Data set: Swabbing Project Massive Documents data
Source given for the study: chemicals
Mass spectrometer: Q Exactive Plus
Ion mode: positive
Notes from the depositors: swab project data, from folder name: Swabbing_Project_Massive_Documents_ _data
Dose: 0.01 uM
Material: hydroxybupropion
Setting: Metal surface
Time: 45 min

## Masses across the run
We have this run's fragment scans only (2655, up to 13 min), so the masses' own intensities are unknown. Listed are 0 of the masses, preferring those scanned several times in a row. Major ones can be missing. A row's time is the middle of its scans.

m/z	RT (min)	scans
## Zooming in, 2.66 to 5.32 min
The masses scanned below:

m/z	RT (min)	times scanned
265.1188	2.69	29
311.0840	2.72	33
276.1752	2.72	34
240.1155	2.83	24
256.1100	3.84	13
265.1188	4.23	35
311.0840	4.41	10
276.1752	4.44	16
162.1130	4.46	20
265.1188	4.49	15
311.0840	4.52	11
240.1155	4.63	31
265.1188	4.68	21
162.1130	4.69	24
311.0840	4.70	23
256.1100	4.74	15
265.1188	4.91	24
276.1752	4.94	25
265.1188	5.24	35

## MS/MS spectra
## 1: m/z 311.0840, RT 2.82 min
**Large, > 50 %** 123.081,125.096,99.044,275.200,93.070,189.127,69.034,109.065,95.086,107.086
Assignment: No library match. Formula candidates: C18H16O3P+, score 0.44; C19H16ClO2+, score 0.23. Fragments with one fitting formula: 107.086 C8H11+, 95.086 C7H11+, 93.070 C7H9+, 69.034 C4H5O+.

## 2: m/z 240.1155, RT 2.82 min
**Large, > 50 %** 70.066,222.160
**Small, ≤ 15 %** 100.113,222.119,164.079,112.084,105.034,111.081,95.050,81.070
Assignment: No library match. No confident formula. Fragments with one fitting formula: 100.113 C6H14N+, 81.070 C6H9+, 70.066 C4H8N+. Commonly read as 70.066 (proline immonium), though other structures fit.

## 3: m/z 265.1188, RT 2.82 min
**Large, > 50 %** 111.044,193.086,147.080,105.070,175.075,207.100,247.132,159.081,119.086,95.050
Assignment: [M+H]+ of C13H16N2O4, probably Phenylacetylglutamine, NC(=O)CCC(NC(=O)Cc1ccccc1)C(=O)O. Class: Carboxylic acids and derivatives. A better scan would help confirm this.
Annotated peaks:
  95.050 = C6H7O+
  105.070 = C8H9+
  111.044 = C6H7O2+
  119.086 = C9H11+
  147.080 = C10H11O+
  159.081 = C11H11O+
  175.075 = C11H11O2+ (loss of C2H6N2O2)
  193.086 = C11H13O3+ (loss of C2H4N2O)
Possible structures for C13H16N2O4 [M+H]+ (probability):
  72% Phenylacetylglutamine, NC(=O)CCC(NC(=O)Cc1ccccc1)C(=O)O
  28% not listed

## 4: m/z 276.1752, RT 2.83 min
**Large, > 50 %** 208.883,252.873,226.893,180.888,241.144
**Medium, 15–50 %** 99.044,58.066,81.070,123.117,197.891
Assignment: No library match. No confident formula. Fragments with one fitting formula: 123.117 C9H15+, 81.070 C6H9+, 58.066 C3H8N+.

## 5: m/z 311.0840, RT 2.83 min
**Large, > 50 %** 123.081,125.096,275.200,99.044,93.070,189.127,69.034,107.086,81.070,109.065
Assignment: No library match. No confident formula. Fragments with one fitting formula: 107.086 C8H11+, 93.070 C7H9+, 81.070 C6H9+, 69.034 C4H5O+.

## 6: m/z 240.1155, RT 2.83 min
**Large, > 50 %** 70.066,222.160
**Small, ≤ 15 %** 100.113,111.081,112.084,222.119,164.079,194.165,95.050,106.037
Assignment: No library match. No confident formula. Fragments with one fitting formula: 100.113 C6H14N+, 95.050 C6H7O+, 70.066 C4H8N+. Commonly read as 70.066 (proline immonium), though other structures fit.

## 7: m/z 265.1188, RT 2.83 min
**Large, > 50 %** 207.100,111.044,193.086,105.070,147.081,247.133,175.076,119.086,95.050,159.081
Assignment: Composition C13H17N2O4+; not identified further.
Annotated peaks:
  95.050 = C6H7O+
  105.070 = C8H9+
  111.044 = C6H7O2+
  119.086 = C9H11+
  147.081 = C10H11O+
  159.081 = C11H11O+
  175.076 = C11H11O2+ (loss of C2H6N2O2)
  193.086 = C11H13O3+ (loss of C2H4N2O)

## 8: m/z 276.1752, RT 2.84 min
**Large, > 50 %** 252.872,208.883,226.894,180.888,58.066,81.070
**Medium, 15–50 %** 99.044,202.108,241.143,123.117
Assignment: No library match. No confident formula. Fragments with one fitting formula: 123.117 C9H15+, 81.070 C6H9+, 58.066 C3H8N+.

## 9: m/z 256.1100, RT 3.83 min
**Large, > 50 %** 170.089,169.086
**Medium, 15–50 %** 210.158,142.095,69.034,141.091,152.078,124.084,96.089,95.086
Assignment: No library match. No confident formula. Fragments with one fitting formula: 95.086 C7H11+, 69.034 C4H5O+.

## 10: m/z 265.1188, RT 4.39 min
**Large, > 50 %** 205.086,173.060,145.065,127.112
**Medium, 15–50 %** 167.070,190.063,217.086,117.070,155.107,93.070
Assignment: Tentative composition C13H17N2O4+. A better scan would help confirm this.
Annotated peaks:
  93.070 = C7H9+
  117.070 = C9H9+
  145.065 = C10H9O+
  155.107 = C9H15O2+
  167.070 = C9H11O3+ (loss of C4H6N2O)
  173.060 = C11H9O2+ (loss of C2H8N2O2)
  190.063 = C11H10O3+•
  205.086 = C12H13O3+ (loss of CH4N2O)

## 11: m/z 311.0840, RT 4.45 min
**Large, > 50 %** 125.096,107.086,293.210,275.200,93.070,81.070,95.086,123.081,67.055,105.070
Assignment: [M+H]+ of C12H14N4O4S; a weak lead is Sulfadimethoxine, COc1cc(NS(=O)(=O)c2ccc(N)cc2)nc(OC)n1 or something close to it. A better scan would help confirm this.
Annotated peaks:
  67.055 = C5H7+
  81.070 = C6H9+
  93.070 = C7H9+
  95.086 = C7H11+
  105.070 = C8H9+
  107.086 = C8H11+
  123.081 = C8H11O+
  125.096 = C8H13O+
Possible structures for C12H14N4O4S [M+H]+ (probability):
  20% Sulfadimethoxine, COc1cc(NS(=O)(=O)c2ccc(N)cc2)nc(OC)n1
  6% Sulfadoxine, COc1ncnc(NS(=O)(=O)c2ccc(N)cc2)c1OC
  74% not listed

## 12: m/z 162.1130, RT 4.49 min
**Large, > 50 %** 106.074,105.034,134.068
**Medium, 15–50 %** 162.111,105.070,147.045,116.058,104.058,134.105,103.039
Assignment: Composition C7H16NO3+; not identified further. A better scan would help confirm this. Much of the strong signal is not assigned to this ion.

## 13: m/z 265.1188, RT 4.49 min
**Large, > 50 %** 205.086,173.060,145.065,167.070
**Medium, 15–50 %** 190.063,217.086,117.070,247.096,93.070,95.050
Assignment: Tentative composition C13H17N2O4+. A better scan would help confirm this.
Annotated peaks:
  93.070 = C7H9+
  95.050 = C6H7O+
  117.070 = C9H9+
  145.065 = C10H9O+
  167.070 = C9H11O3+ (loss of C4H6N2O)
  173.060 = C11H9O2+ (loss of C2H8N2O2)
  190.063 = C11H10O3+•
  205.086 = C12H13O3+ (loss of CH4N2O)

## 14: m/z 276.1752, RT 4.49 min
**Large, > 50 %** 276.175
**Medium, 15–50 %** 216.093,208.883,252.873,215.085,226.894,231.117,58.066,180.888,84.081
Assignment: [M+H]+ of C20H21N; best candidate, uncertain: cyclobenzaprine, CN(C)CCC=C1c2ccccc2C=Cc2ccccc21.

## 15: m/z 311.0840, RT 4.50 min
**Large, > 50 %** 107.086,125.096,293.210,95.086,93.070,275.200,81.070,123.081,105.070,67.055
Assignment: Tentative composition C12H15N4O4S+. A better scan would help confirm this.
Annotated peaks:
  67.055 = C5H7+
  81.070 = C6H9+
  93.070 = C7H9+
  95.086 = C7H11+
  105.070 = C8H9+
  107.086 = C8H11+
  123.081 = C8H11O+
  125.096 = C8H13O+
Possible structures for C12H14N4O4S [M+H]+ (probability):
  17% Sulfadimethoxine, COc1cc(NS(=O)(=O)c2ccc(N)cc2)nc(OC)n1
  5% Sulfadoxine, COc1ncnc(NS(=O)(=O)c2ccc(N)cc2)c1OC
  78% not listed

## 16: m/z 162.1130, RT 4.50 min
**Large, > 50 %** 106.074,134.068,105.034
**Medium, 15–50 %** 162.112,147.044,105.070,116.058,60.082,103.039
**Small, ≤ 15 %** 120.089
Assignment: Composition C7H16NO3+; not identified further. A better scan would help confirm this. Much of the strong signal is not assigned to this ion.

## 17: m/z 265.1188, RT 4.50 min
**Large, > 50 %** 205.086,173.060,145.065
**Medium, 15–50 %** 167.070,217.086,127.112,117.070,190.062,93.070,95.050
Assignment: Tentative composition C13H17N2O4+. A better scan would help confirm this.
Annotated peaks:
  93.070 = C7H9+
  95.050 = C6H7O+
  117.070 = C9H9+
  145.065 = C10H9O+
  167.070 = C9H11O3+ (loss of C4H6N2O)
  173.060 = C11H9O2+ (loss of C2H8N2O2)
  190.062 = C11H10O3+•
  205.086 = C12H13O3+ (loss of CH4N2O)

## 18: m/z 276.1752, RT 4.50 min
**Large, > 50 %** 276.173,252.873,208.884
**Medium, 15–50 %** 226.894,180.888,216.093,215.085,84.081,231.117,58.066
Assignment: Composition C20H22N+; not identified further.

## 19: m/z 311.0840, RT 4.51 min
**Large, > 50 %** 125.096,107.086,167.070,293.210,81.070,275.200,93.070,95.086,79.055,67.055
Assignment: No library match. Formula candidates: C18H16O3P+, score 0.40. Fragments with one fitting formula: 107.086 C8H11+, 95.086 C7H11+, 93.070 C7H9+, 81.070 C6H9+, 79.055 C6H7+, 67.055 C5H7+.

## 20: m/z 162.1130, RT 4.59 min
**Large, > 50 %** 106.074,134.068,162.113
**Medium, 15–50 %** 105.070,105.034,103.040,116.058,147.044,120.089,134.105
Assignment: Composition C7H16NO3+; not identified further. A better scan would help confirm this. Much of the strong signal is not assigned to this ion.

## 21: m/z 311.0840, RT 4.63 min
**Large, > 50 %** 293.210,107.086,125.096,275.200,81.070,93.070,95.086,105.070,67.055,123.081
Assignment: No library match. No confident formula. Fragments with one fitting formula: 107.086 C8H11+, 105.070 C8H9+, 95.086 C7H11+, 93.070 C7H9+, 81.070 C6H9+, 67.055 C5H7+.

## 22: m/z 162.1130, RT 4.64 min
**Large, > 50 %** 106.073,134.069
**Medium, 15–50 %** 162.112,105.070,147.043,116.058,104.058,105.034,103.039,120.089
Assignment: Composition C7H16NO3+; not identified further. A better scan would help confirm this. Much of the strong signal is not assigned to this ion.

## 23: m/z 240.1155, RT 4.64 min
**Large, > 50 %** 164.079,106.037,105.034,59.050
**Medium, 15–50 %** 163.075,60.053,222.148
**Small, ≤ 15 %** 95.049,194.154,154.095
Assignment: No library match. No confident formula. Fragments with one fitting formula: 59.050 C3H7O+.

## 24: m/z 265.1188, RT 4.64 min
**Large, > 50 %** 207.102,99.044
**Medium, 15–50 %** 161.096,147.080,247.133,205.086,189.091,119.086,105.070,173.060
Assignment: [M+H]+ of C13H16N2O4, probably Phenylacetylglutamine, NC(=O)CCC(NC(=O)Cc1ccccc1)C(=O)O. Class: Carboxylic acids and derivatives. A better scan would help confirm this.
Annotated peaks:
  99.044 = C5H7O2+
  105.070 = C8H9+
  119.086 = C9H11+
  147.080 = C10H11O+
  161.096 = C11H13O+
  173.060 = C11H9O2+ (loss of C2H8N2O2)
  189.091 = C12H13O2+ (loss of CH4N2O2)
  205.086 = C12H13O3+ (loss of CH4N2O)
  207.102 = C12H15O3+ (loss of CH2N2O)
Possible structures for C13H16N2O4 [M+H]+ (probability):
  75% Phenylacetylglutamine, NC(=O)CCC(NC(=O)Cc1ccccc1)C(=O)O
  25% not listed

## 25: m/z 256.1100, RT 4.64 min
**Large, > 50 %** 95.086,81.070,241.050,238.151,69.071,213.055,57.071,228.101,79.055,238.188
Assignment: C13H19ClNO2+; most likely C13H18ClNO2 as [M+H]+. No structure assigned. A better scan would help confirm this.
Annotated peaks:
  57.071 = C4H9+
  69.071 = C5H9+
  79.055 = C6H7+
  81.070 = C6H9+
  95.086 = C7H11+
  213.055 = C10H12ClNO2+•

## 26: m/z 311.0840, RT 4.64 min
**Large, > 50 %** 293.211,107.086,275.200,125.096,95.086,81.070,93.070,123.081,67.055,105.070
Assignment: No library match. No confident formula. Fragments with one fitting formula: 107.086 C8H11+, 105.070 C8H9+, 95.086 C7H11+, 93.070 C7H9+, 81.070 C6H9+, 67.055 C5H7+.

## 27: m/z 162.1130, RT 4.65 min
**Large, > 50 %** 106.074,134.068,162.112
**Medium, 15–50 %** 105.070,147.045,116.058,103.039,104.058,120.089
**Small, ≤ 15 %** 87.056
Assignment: Composition C7H16NO3+; not identified further. A better scan would help confirm this. Much of the strong signal is not assigned to this ion.

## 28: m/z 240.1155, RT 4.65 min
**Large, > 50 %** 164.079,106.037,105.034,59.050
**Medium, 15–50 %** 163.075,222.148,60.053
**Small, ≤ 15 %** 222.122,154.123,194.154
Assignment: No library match. No confident formula. Fragments with one fitting formula: 59.050 C3H7O+.

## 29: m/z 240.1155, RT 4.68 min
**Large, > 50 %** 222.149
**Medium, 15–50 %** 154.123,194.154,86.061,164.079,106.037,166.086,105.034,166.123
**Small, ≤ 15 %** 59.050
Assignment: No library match. No confident formula. Fragments with one fitting formula: 86.061 C4H8NO+, 59.050 C3H7O+.

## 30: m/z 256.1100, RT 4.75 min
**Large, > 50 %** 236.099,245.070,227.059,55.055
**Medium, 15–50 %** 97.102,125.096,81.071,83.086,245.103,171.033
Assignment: Tentative composition C13H19ClNO2+. A better scan would help confirm this.

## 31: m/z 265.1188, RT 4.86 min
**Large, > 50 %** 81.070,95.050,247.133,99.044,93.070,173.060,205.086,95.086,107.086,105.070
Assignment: [M+H]+ of C13H16N2O4, probably Phenylacetylglutamine, NC(=O)CCC(NC(=O)Cc1ccccc1)C(=O)O. Class: Carboxylic acids and derivatives. A better scan would help confirm this.
Annotated peaks:
  81.070 = C6H9+
  93.070 = C7H9+ (piece *Cc1ccccc1)
  95.050 = C6H7O+
  95.086 = C7H11+
  99.044 = C5H7O2+
  105.070 = C8H9+
  107.086 = C8H11+
  173.060 = C11H9O2+ (loss of C2H8N2O2)
  205.086 = C12H13O3+ (loss of CH4N2O)
Possible structures for C13H16N2O4 [M+H]+ (probability):
  75% Phenylacetylglutamine, NC(=O)CCC(NC(=O)Cc1ccccc1)C(=O)O
  25% not listed

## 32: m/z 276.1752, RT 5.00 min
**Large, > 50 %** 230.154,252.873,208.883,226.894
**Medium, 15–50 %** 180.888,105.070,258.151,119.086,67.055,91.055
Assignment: Tentative composition C20H22N+. A better scan would help confirm this.

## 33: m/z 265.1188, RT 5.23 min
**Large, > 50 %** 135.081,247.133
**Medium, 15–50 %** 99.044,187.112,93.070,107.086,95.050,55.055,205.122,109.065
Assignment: [M+H]+ of C13H16N2O4, probably Phenylacetylglutamine, NC(=O)CCC(NC(=O)Cc1ccccc1)C(=O)O. Class: Carboxylic acids and derivatives. A better scan would help confirm this.
Annotated peaks:
  55.055 = C4H7+
  93.070 = C7H9+ (piece *Cc1ccccc1)
  95.050 = C6H7O+
  99.044 = C5H7O2+
  107.086 = C8H11+
  109.065 = C7H9O+
  135.081 = C9H11O+
Possible structures for C13H16N2O4 [M+H]+ (probability):
  75% Phenylacetylglutamine, NC(=O)CCC(NC(=O)Cc1ccccc1)C(=O)O
  25% not listed

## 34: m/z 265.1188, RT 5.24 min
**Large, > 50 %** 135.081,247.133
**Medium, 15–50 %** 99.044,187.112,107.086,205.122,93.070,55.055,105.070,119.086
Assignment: Tentative composition C13H17N2O4+. A better scan would help confirm this.
Annotated peaks:
  55.055 = C4H7+
  93.070 = C7H9+
  99.044 = C5H7O2+
  105.070 = C8H9+
  107.086 = C8H11+
  119.086 = C9H11+
  135.081 = C9H11O+

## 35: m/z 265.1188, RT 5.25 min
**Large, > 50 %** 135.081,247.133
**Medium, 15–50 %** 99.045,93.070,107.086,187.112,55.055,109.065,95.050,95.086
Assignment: Tentative composition C13H17N2O4+. A better scan would help confirm this.
Annotated peaks:
  55.055 = C4H7+
  93.070 = C7H9+
  95.050 = C6H7O+
  95.086 = C7H11+
  99.045 = C5H7O2+
  107.086 = C8H11+
  109.065 = C7H9O+
  135.081 = C9H11O+

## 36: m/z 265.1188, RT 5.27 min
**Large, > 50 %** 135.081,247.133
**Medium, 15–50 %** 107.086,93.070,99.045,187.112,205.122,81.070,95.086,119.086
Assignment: Tentative composition C13H17N2O4+. A better scan would help confirm this.
Annotated peaks:
  81.070 = C6H9+
  93.070 = C7H9+
  95.086 = C7H11+
  99.045 = C5H7O2+
  107.086 = C8H11+
  119.086 = C9H11+
  135.081 = C9H11O+

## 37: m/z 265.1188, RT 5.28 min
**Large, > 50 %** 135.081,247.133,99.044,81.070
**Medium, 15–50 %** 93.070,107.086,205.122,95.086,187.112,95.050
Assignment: Tentative composition C13H17N2O4+. A better scan would help confirm this.
Annotated peaks:
  81.070 = C6H9+
  93.070 = C7H9+
  95.050 = C6H7O+
  95.086 = C7H11+
  99.044 = C5H7O2+
  107.086 = C8H11+
  135.081 = C9H11O+

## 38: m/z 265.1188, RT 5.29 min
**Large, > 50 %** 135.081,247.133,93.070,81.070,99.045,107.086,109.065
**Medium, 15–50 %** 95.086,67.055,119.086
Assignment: Tentative composition C13H17N2O4+. A better scan would help confirm this.
Annotated peaks:
  67.055 = C5H7+
  81.070 = C6H9+
  93.070 = C7H9+
  95.086 = C7H11+
  99.045 = C5H7O2+
  107.086 = C8H11+
  109.065 = C7H9O+
  119.086 = C9H11+
  135.081 = C9H11O+

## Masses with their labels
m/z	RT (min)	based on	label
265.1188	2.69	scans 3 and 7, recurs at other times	likely Phenylacetylglutamine, C13H16N2O4 [M+H]+ (perhaps background, or a peak's tail)
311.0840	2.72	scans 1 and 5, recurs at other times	no label (perhaps background, or a peak's tail)
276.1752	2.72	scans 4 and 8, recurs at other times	no label (perhaps background, or a peak's tail)
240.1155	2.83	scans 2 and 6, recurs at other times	no label (perhaps background, or a peak's tail)
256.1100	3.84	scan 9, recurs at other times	no label (perhaps background, or a peak's tail)
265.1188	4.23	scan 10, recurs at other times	tentatively C13H17N2O4+ (perhaps background, or a peak's tail)
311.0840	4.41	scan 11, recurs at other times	tentatively Sulfadimethoxine or an isomer, C12H14N4O4S [M+H]+, often an added standard (perhaps background, or a peak's tail)
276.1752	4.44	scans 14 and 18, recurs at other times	tentatively cyclobenzaprine, C20H21N [M+H]+ (perhaps background, or a peak's tail)
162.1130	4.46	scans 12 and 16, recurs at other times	probably C7H16NO3+ (the spectrum may be mixed) (perhaps background, or a peak's tail)
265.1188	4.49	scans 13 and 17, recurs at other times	tentatively C13H17N2O4+ (perhaps background, or a peak's tail)
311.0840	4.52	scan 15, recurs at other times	tentatively C12H15N4O4S+ (perhaps background, or a peak's tail)
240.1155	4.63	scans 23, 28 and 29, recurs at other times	no label (perhaps background, or a peak's tail)
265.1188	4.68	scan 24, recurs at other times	likely Phenylacetylglutamine, C13H16N2O4 [M+H]+ (perhaps background, or a peak's tail)
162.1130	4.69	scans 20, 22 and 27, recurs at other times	probably C7H16NO3+ (the spectrum may be mixed) (perhaps background, or a peak's tail)
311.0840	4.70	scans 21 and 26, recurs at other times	no label (perhaps background, or a peak's tail)
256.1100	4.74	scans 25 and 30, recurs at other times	probably C13H18ClNO2 [M+H]+ (perhaps background, or a peak's tail)
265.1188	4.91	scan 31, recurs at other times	likely Phenylacetylglutamine, C13H16N2O4 [M+H]+ (perhaps background, or a peak's tail)
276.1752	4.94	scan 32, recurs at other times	tentatively C20H22N+ (perhaps background, or a peak's tail)
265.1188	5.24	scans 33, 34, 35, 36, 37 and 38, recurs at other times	likely Phenylacetylglutamine, C13H16N2O4 [M+H]+ (perhaps background, or a peak's tail)